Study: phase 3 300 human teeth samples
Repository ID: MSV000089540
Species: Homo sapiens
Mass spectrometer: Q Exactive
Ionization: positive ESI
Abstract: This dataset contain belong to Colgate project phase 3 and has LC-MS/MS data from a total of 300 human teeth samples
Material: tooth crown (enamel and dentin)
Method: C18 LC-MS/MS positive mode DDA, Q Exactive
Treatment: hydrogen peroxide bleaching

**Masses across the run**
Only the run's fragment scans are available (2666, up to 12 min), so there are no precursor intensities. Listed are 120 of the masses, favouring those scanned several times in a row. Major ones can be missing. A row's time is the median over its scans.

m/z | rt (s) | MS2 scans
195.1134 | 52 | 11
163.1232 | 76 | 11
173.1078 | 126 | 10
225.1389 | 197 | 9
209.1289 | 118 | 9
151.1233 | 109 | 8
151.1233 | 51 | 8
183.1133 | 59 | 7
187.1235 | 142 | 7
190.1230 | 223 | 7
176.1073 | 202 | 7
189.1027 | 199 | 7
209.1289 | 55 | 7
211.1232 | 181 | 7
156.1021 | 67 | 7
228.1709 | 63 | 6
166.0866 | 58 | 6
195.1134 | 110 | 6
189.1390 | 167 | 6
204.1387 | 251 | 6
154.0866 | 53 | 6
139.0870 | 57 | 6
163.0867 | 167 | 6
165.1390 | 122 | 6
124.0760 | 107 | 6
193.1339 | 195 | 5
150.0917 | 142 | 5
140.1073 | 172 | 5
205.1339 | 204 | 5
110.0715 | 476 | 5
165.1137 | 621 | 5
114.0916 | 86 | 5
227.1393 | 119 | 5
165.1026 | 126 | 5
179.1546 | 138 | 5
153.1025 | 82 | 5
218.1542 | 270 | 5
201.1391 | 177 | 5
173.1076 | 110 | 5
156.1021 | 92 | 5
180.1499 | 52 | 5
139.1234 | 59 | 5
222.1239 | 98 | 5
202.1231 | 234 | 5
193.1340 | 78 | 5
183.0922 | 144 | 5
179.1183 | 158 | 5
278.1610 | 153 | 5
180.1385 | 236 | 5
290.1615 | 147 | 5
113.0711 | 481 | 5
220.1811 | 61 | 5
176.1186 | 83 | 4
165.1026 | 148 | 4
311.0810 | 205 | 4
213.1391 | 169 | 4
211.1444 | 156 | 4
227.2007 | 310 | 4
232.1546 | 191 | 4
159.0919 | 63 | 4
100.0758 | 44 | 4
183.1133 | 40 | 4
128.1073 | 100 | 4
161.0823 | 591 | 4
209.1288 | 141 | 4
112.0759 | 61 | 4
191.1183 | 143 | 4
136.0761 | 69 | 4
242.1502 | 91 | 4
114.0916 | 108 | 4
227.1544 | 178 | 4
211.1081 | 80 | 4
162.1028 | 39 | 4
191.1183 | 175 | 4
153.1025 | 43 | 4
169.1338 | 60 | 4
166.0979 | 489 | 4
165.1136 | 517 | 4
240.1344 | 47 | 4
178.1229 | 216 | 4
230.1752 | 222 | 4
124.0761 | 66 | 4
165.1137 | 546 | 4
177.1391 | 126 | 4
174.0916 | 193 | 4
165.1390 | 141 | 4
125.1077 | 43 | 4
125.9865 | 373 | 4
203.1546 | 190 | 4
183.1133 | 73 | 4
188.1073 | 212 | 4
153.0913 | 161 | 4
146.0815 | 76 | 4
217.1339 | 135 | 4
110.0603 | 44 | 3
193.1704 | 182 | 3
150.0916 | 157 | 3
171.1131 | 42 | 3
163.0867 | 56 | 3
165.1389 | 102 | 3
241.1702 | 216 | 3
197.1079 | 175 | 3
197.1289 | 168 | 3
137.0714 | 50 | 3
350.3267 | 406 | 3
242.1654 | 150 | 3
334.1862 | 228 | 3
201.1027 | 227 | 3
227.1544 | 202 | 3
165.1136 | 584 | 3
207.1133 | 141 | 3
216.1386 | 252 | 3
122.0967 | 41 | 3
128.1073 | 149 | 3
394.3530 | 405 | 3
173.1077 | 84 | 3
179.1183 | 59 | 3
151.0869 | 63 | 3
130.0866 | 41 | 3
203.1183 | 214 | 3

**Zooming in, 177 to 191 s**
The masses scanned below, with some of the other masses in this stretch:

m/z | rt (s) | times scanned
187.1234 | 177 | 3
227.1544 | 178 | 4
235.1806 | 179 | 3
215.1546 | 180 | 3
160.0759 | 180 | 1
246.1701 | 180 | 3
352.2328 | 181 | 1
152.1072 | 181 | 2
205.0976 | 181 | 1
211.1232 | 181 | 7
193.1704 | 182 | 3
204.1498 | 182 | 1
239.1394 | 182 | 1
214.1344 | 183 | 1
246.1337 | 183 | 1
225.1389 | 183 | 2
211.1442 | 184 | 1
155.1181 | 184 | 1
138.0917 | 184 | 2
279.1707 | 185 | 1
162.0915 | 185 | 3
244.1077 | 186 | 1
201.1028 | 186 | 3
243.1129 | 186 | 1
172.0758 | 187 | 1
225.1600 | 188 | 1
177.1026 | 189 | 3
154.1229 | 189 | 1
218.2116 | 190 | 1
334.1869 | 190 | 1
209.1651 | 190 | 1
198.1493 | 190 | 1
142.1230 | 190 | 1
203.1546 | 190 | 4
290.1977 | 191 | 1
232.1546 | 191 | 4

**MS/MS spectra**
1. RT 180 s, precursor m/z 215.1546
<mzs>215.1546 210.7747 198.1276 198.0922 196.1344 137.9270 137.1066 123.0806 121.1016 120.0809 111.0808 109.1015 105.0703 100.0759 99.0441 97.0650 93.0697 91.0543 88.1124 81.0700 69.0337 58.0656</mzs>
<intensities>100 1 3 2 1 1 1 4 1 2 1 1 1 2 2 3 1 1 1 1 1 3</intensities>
Best ion formula, uncertain: C14H19N2+.

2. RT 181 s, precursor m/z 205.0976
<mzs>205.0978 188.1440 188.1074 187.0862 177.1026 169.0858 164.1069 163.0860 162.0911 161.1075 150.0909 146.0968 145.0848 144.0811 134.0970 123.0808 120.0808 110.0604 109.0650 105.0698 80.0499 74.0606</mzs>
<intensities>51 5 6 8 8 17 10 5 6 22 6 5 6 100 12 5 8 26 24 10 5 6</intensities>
Composition C11H13N2O2+; not identified further. (p = 1.00).
Peaks: 74.0606 C3H8NO+; 80.0499 C5H6N+; 105.0698 C8H9+; 109.0650 C7H9O+ (C4H4N2O lost); 110.0604 C6H8NO+ (C5H5NO lost); 120.0808 C8H10N+ (C3H3NO2 lost); 123.0808 C8H11O+ (C3H2N2O lost); 134.0970 C9H12N+ (C2HNO2 lost); 144.0811 C10H10N+ (CH3NO2 lost); 146.0968 C10H12N+ (CHNO2 lost); 150.0909 C9H12NO+ (C2HNO lost); 161.1075 C10H13N2+ (CO2 lost); 162.0911 C10H12NO+ (HNCO lost); 163.0860 C9H11N2O+ (C2H2O lost); 177.1026 C10H13N2O+ (CO lost); 187.0862 C11H11N2O+ (H2O lost); 205.0978 precursor

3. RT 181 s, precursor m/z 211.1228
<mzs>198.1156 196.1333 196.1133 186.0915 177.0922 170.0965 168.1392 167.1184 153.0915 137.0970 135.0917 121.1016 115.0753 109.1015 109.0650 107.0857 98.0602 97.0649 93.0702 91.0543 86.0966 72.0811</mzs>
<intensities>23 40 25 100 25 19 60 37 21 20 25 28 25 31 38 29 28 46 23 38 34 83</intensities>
Best ion formula, uncertain: C14H15N2+. This ion alone may not settle the call. Much of the strong signal is not assigned to this ion.

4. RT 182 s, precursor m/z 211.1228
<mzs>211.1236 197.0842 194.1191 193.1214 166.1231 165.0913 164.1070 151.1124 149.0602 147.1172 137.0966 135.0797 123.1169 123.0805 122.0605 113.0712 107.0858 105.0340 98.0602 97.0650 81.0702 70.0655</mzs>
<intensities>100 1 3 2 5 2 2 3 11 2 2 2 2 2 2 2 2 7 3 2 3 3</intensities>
Best ion formula, uncertain: C14H15N2+. This ion alone may not settle the call.

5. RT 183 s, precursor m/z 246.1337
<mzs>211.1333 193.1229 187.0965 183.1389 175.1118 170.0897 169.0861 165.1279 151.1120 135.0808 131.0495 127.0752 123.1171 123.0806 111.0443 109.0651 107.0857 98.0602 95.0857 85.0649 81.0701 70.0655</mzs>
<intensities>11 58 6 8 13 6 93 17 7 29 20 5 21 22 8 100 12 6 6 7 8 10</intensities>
Ion C11H20NO5+, likely [M+NH4]+ of C11H16O5; structure open. (p = 0.96).
Peaks: 81.0701 C6H9+; 85.0649 C5H9O+; 95.0857 C7H11+; 107.0857 C8H11+; 109.0651 C7H9O+; 111.0443 C6H7O2+; 123.0806 C8H11O+; 123.1171 C9H15+; 127.0752 C7H11O2+; 131.0495 C9H7O+; 135.0808 C9H11O+; 151.1120 C10H15O+ (CH5NO4 lost); 169.0861 C9H13O3+ (C2H7NO2 lost); 187.0965 C9H15O4+ (C2H5NO lost)

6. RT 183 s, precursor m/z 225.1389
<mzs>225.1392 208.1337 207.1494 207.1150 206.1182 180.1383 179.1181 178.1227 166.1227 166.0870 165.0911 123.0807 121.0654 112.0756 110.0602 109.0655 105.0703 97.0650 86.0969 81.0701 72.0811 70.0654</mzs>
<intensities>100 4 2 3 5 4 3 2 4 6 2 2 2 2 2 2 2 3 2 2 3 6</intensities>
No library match. No formula scored well. Fragments with one fitting formula: 105.0703 C8H9+, 86.0969 C5H12N+, 81.0701 C6H9+, 72.0811 C4H10N+. Commonly read as 86.0969 (leucine or isoleucine immonium), though other structures fit.

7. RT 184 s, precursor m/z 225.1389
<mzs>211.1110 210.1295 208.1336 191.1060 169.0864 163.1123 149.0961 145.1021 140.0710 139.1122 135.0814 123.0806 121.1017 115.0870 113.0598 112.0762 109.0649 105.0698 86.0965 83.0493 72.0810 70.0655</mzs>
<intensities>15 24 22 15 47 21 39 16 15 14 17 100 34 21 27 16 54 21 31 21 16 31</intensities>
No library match. No formula scored well. Fragments with one fitting formula: 145.1021 C11H13+, 105.0698 C8H9+, 86.0965 C5H12N+, 72.0810 C4H10N+. Commonly read as 86.0965 (leucine or isoleucine immonium), though other structures fit.

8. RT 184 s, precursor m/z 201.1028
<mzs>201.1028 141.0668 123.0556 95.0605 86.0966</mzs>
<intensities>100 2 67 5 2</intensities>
Ion C12H13N2O+, likely [M+H]+ of C12H12N2O; structure open. (p = 0.98).
Chance of each structure for C12H12N2O [M+H]+: 3-benzyl-5-methyl-1H-pyrazin-2-one, Cc1c[nH]c(=O)c(Cc2ccccc2)n1 (0.19); Cc1cnc(Cc2ccccc2)c(=O)[nH]1 (in silico) (0.04); none of these (0.77)
Peaks: 95.0605 C5H7N2+; 123.0556 C6H7N2O+ (C6H6 lost); 201.1028 precursor

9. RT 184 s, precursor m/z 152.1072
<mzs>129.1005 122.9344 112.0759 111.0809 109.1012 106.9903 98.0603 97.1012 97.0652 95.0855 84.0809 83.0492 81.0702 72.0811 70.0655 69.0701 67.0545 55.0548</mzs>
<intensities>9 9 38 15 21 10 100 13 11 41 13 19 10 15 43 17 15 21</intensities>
Composition C9H14NO+; not identified further. (p = 0.97).
Peaks: 55.0548 C4H7+ (C5H7NO lost); 67.0545 C5H7+ (C4H7NO lost); 69.0701 C5H9+ (C4H5NO lost); 70.0655 C4H8N+ (C5H6O lost); 72.0811 C4H10N+ (C5H4O lost); 81.0702 C6H9+ (C3H5NO lost); 83.0492 C5H7O+ (C4H7N lost); 84.0809 C5H10N+ (C4H4O lost); 95.0855 C7H11+ (C2H3NO lost); 97.0652 C6H9O+ (C3H5N lost); 97.1012 C7H13+ (C2HNO lost); 98.0603 C5H8NO+ (C4H6 lost); 109.1012 C8H13+ (HNCO lost); 111.0809 C7H11O+ (C2H3N lost); 112.0759 C6H10NO+ (C3H4 lost)

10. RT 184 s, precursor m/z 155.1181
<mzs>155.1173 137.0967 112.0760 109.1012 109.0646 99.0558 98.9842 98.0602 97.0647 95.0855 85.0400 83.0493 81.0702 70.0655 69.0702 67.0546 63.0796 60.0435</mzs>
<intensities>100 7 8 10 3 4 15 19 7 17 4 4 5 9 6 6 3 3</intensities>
Composition C8H15N2O+; not identified further. (p = 1.00).
Peaks: 67.0546 C5H7+ (C3H8N2O lost); 69.0702 C5H9+ (C3H6N2O lost); 70.0655 C4H8N+ (C4H7NO lost); 81.0702 C6H9+ (C2H6N2O lost); 83.0493 C5H7O+ (C3H8N2 lost); 85.0400 C3H5N2O+ (C5H10 lost); 95.0855 C7H11+ (CH4N2O lost); 97.0647 C6H9O+ (C2H6N2 lost); 98.0602 C5H8NO+ (C3H7N lost); 99.0558 C4H7N2O+ (C4H8 lost); 109.0646 C7H9O+ (CH6N2 lost); 112.0760 C6H10NO+ (C2H5N lost); 155.1173 precursor

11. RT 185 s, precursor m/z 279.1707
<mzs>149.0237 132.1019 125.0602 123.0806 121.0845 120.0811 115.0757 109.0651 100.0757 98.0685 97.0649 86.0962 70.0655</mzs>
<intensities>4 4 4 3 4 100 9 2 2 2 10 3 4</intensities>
Ion C15H23N2O3+, likely [M+H]+ of C15H22N2O3; structure open. (p = 0.93). Likely class: Carboxylic acids and derivatives.
Chance of each structure for C15H22N2O3 [M+H]+: Phenylalanylisoleucine, CCC(C)C(NC(=O)C(N)Cc1ccccc1)C(=O)O (0.06); H-Phe-Leu-OH, CC(C)CC(NC(=O)C(N)Cc1ccccc1)C(=O)O (0.05); none of these (0.89)
Peaks: 70.0655 C4H8N+; 97.0649 C6H9O+; 115.0757 C6H11O2+; 120.0811 C8H10N+; 149.0237 C8H5O3+

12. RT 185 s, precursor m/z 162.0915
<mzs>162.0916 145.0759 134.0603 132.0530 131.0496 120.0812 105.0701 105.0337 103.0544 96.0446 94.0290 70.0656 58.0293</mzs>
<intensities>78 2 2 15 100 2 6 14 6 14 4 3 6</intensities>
Composition C10H12NO+; not identified further. (p = 1.00).
Peaks: 58.0293 C2H4NO+; 94.0290 C5H4NO+ (C5H8 lost); 96.0446 C5H6NO+ (C5H6 lost); 103.0544 C8H7+ (C2H5NO lost); 105.0337 C7H5O+ (C3H7N lost); 105.0701 C8H9+ (C2H3NO lost); 131.0496 C9H7O+ (CH5N lost); 162.0916 precursor

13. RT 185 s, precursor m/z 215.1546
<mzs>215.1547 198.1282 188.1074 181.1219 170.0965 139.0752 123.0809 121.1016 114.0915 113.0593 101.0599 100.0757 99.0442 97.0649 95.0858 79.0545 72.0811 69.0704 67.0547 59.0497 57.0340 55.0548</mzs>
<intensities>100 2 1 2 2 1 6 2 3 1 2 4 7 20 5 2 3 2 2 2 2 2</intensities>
Composition C14H19N2+; not identified further. A better scan would help confirm this.

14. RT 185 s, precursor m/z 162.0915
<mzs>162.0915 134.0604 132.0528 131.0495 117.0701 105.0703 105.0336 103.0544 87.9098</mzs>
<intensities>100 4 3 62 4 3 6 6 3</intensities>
Composition C10H12NO+; not identified further. (p = 1.00).
Peaks: 103.0544 C8H7+ (C2H5NO lost); 105.0336 C7H5O+ (C3H7N lost); 105.0703 C8H9+ (C2H3NO lost); 117.0701 C9H9+ (CH3NO lost); 131.0495 C9H7O+ (CH5N lost); 134.0604 C8H8NO+ (C2H4 lost); 162.0915 precursor

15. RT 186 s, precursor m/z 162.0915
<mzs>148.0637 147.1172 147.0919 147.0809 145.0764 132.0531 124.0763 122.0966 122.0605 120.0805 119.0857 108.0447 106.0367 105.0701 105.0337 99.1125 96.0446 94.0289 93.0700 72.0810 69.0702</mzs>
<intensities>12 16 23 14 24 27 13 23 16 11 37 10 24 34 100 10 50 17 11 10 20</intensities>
Ion C10H12NO+, likely [M+H]+ of C10H11NO; structure open. (p = 0.75).
Peaks: 69.0702 C5H9+ (C5H3NO lost); 93.0700 C7H9+ (C3H3NO lost); 94.0289 C5H4NO+ (C5H8 lost); 96.0446 C5H6NO+ (C5H6 lost); 105.0337 C7H5O+ (C3H7N lost); 105.0701 C8H9+ (C2H3NO lost); 108.0447 C6H6NO+ (C4H6 lost); 119.0857 C9H11+ (HNCO lost); 120.0805 C8H10N+ (C2H2O lost); 122.0605 C7H8NO+ (C3H4 lost); 124.0763 C7H10NO+ (C3H2 lost)

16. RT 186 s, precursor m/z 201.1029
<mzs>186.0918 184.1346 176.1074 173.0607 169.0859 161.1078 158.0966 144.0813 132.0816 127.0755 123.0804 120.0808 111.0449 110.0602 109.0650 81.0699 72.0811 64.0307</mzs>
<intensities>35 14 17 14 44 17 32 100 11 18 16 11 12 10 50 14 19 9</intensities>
Ion C12H13N2O+, likely [M+H]+ of C12H12N2O; structure open. A better scan would help confirm this. (p = 0.77).
Peaks: 81.0699 C6H9+; 109.0650 C7H9O+ (C5H4N2 lost); 110.0602 C6H8NO+ (C6H5N lost); 120.0808 C8H10N+ (C4H3NO lost); 123.0804 C8H11O+ (C4H2N2 lost); 132.0816 C9H10N+ (C3H3NO lost); 144.0813 C10H10N+ (C2H3NO lost); 158.0966 C11H12N+ (HNCO lost)

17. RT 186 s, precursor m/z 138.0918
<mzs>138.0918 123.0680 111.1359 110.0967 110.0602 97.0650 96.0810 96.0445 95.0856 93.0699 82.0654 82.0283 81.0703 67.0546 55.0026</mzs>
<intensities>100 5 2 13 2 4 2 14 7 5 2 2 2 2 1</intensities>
Composition C8H12NO+; not identified further. (p = 0.98).
Peaks: 67.0546 C5H7+ (C3H5NO lost); 81.0703 C6H9+ (C2H3NO lost); 82.0283 C4H4NO+ (C4H8 lost); 82.0654 C5H8N+ (C3H4O lost); 93.0699 C7H9+ (CH3NO lost); 95.0856 C7H11+ (HNCO lost); 96.0445 C5H6NO+ (C3H6 lost); 96.0810 C6H10N+ (C2H2O lost); 97.0650 C6H9O+ (C2H3N lost); 110.0602 C6H8NO+ (C2H4 lost); 110.0967 C7H12N+ (CO lost); 123.0680 C7H9NO+•; 138.0918 precursor

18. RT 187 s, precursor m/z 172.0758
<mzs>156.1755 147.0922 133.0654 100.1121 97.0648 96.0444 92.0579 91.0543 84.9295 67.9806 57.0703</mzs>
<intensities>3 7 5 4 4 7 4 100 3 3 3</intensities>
Composition C11H10NO+; not identified further. (p = 0.99).
Peaks: 91.0543 C7H7+ (C4H3NO lost); 96.0444 C5H6NO+ (C6H4 lost); 133.0654 C9H9O+ (C2HN lost)

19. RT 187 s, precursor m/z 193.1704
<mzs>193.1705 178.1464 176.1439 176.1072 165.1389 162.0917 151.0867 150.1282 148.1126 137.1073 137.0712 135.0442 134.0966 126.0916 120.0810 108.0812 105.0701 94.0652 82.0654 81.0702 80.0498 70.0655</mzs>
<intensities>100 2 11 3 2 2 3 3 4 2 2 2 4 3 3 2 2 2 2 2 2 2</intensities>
Best ion formula, uncertain: C12H21N2+. (p = 0.75).
Peaks: 70.0655 C4H8N+; 80.0498 C5H6N+; 81.0702 C6H9+; 82.0654 C5H8N+; 94.0652 C6H8N+ (C6H13N lost); 105.0701 C8H9+ (C4H12N2 lost); 108.0812 C7H10N+ (C5H11N lost); 120.0810 C8H10N+ (C4H11N lost); 134.0966 C9H12N+ (C3H9N lost); 137.1073 C8H13N2+ (C4H8 lost); 148.1126 C10H14N+ (C2H7N lost); 150.1282 C10H16N+ (C2H5N lost); 165.1389 C10H17N2+ (C2H4 lost); 176.1439 C12H18N+ (NH3 lost); 193.1705 precursor

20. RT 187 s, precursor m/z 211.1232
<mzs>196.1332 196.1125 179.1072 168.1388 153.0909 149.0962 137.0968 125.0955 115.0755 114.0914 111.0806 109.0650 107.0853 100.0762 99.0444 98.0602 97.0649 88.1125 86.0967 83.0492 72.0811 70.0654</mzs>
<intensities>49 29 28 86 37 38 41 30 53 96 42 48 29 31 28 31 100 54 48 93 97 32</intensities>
Best ion formula, uncertain: C14H15N2+. A better scan would help confirm this. Much of the strong signal is not assigned to this ion.

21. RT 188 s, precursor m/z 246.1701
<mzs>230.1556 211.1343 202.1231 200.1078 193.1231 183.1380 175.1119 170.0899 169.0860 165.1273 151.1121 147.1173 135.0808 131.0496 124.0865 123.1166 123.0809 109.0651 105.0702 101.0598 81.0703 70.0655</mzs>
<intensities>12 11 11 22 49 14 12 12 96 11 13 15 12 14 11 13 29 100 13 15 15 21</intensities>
Composition C12H24NO4+; not identified further. (p = 1.00).
Peaks: 81.0703 C6H9+; 101.0598 C5H9O2+; 105.0702 C8H9+; 109.0651 C7H9O+; 123.0809 C8H11O+; 123.1166 C9H15+; 131.0496 C9H7O+; 135.0808 C9H11O+; 147.1173 C11H15+; 151.1121 C10H15O+; 165.1273 C11H17O+; 169.0860 C9H13O3+; 175.1119 C12H15O+; 183.1380 C11H19O2+ (CH5NO2 lost); 193.1231 C12H17O2+ (2 H2O + NH3 lost); 211.1343 C12H19O3+ (H2O + NH3 lost)

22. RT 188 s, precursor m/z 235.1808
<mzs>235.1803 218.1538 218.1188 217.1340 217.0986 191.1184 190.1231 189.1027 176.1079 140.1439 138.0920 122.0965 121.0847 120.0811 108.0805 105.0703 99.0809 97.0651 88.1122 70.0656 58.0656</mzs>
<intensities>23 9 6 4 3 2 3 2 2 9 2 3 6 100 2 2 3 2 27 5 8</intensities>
Ion C14H23N2O+, likely [M+H]+ of C14H22N2O; structure open. (p = 0.88).
Peaks: 58.0656 C3H8N+; 70.0656 C4H8N+; 88.1122 C5H14N+; 120.0811 C8H10N+; 140.1439 C9H18N+ (C5H5NO lost); 218.1538 C14H20NO+ (NH3 lost); 235.1803 precursor

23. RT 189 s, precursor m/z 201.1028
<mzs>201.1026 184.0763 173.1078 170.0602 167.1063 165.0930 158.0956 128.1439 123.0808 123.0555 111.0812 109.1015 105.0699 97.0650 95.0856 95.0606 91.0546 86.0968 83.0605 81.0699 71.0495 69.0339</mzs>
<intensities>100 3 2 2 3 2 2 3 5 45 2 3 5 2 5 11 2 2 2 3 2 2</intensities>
Composition C12H13N2O+; not identified further. (p = 0.96).
Peaks: 69.0339 C4H5O+; 71.0495 C4H7O+; 81.0699 C6H9+; 83.0605 C4H7N2+; 91.0546 C7H7+; 95.0606 C5H7N2+; 105.0699 C8H9+ (C4H4N2O lost); 123.0555 C6H7N2O+ (C6H6 lost); 123.0808 C8H11O+ (C4H2N2 lost); 170.0602 C11H8NO+ (CH5N lost); 173.1078 C11H13N2+ (CO lost); 184.0763 C12H10NO+ (NH3 lost); 201.1026 precursor

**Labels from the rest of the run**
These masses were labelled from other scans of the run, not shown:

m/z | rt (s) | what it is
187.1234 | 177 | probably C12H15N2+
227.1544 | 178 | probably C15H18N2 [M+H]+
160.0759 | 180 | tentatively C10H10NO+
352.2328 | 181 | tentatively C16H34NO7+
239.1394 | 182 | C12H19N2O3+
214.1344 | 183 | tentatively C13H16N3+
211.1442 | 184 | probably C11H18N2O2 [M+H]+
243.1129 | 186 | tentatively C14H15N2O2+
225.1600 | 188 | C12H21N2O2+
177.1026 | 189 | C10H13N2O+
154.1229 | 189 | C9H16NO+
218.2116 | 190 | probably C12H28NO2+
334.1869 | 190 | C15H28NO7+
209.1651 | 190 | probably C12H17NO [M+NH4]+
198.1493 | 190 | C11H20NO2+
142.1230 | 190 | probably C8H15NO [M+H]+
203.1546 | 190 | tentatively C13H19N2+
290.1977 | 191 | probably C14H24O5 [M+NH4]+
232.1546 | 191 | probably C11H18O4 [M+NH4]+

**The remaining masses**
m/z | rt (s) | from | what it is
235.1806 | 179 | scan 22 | probably C14H22N2O [M+H]+
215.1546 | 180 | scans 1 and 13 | tentatively C14H19N2+
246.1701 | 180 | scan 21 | C12H24NO4+
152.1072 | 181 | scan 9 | C9H14NO+
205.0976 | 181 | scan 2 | C11H13N2O2+
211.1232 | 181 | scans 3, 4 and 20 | tentatively C14H15N2+ (the spectrum may be mixed)
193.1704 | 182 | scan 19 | tentatively C12H21N2+
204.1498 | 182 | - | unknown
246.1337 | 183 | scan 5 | probably C11H16O5 [M+NH4]+
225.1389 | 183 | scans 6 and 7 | unknown
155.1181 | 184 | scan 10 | C8H15N2O+
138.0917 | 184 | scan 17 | C8H12NO+
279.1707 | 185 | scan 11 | probably C15H22N2O3 [M+H]+
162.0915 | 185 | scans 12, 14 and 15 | probably C10H11NO [M+H]+
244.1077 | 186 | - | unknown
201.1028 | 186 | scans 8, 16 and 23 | probably C12H12N2O [M+H]+
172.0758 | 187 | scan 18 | C11H10NO+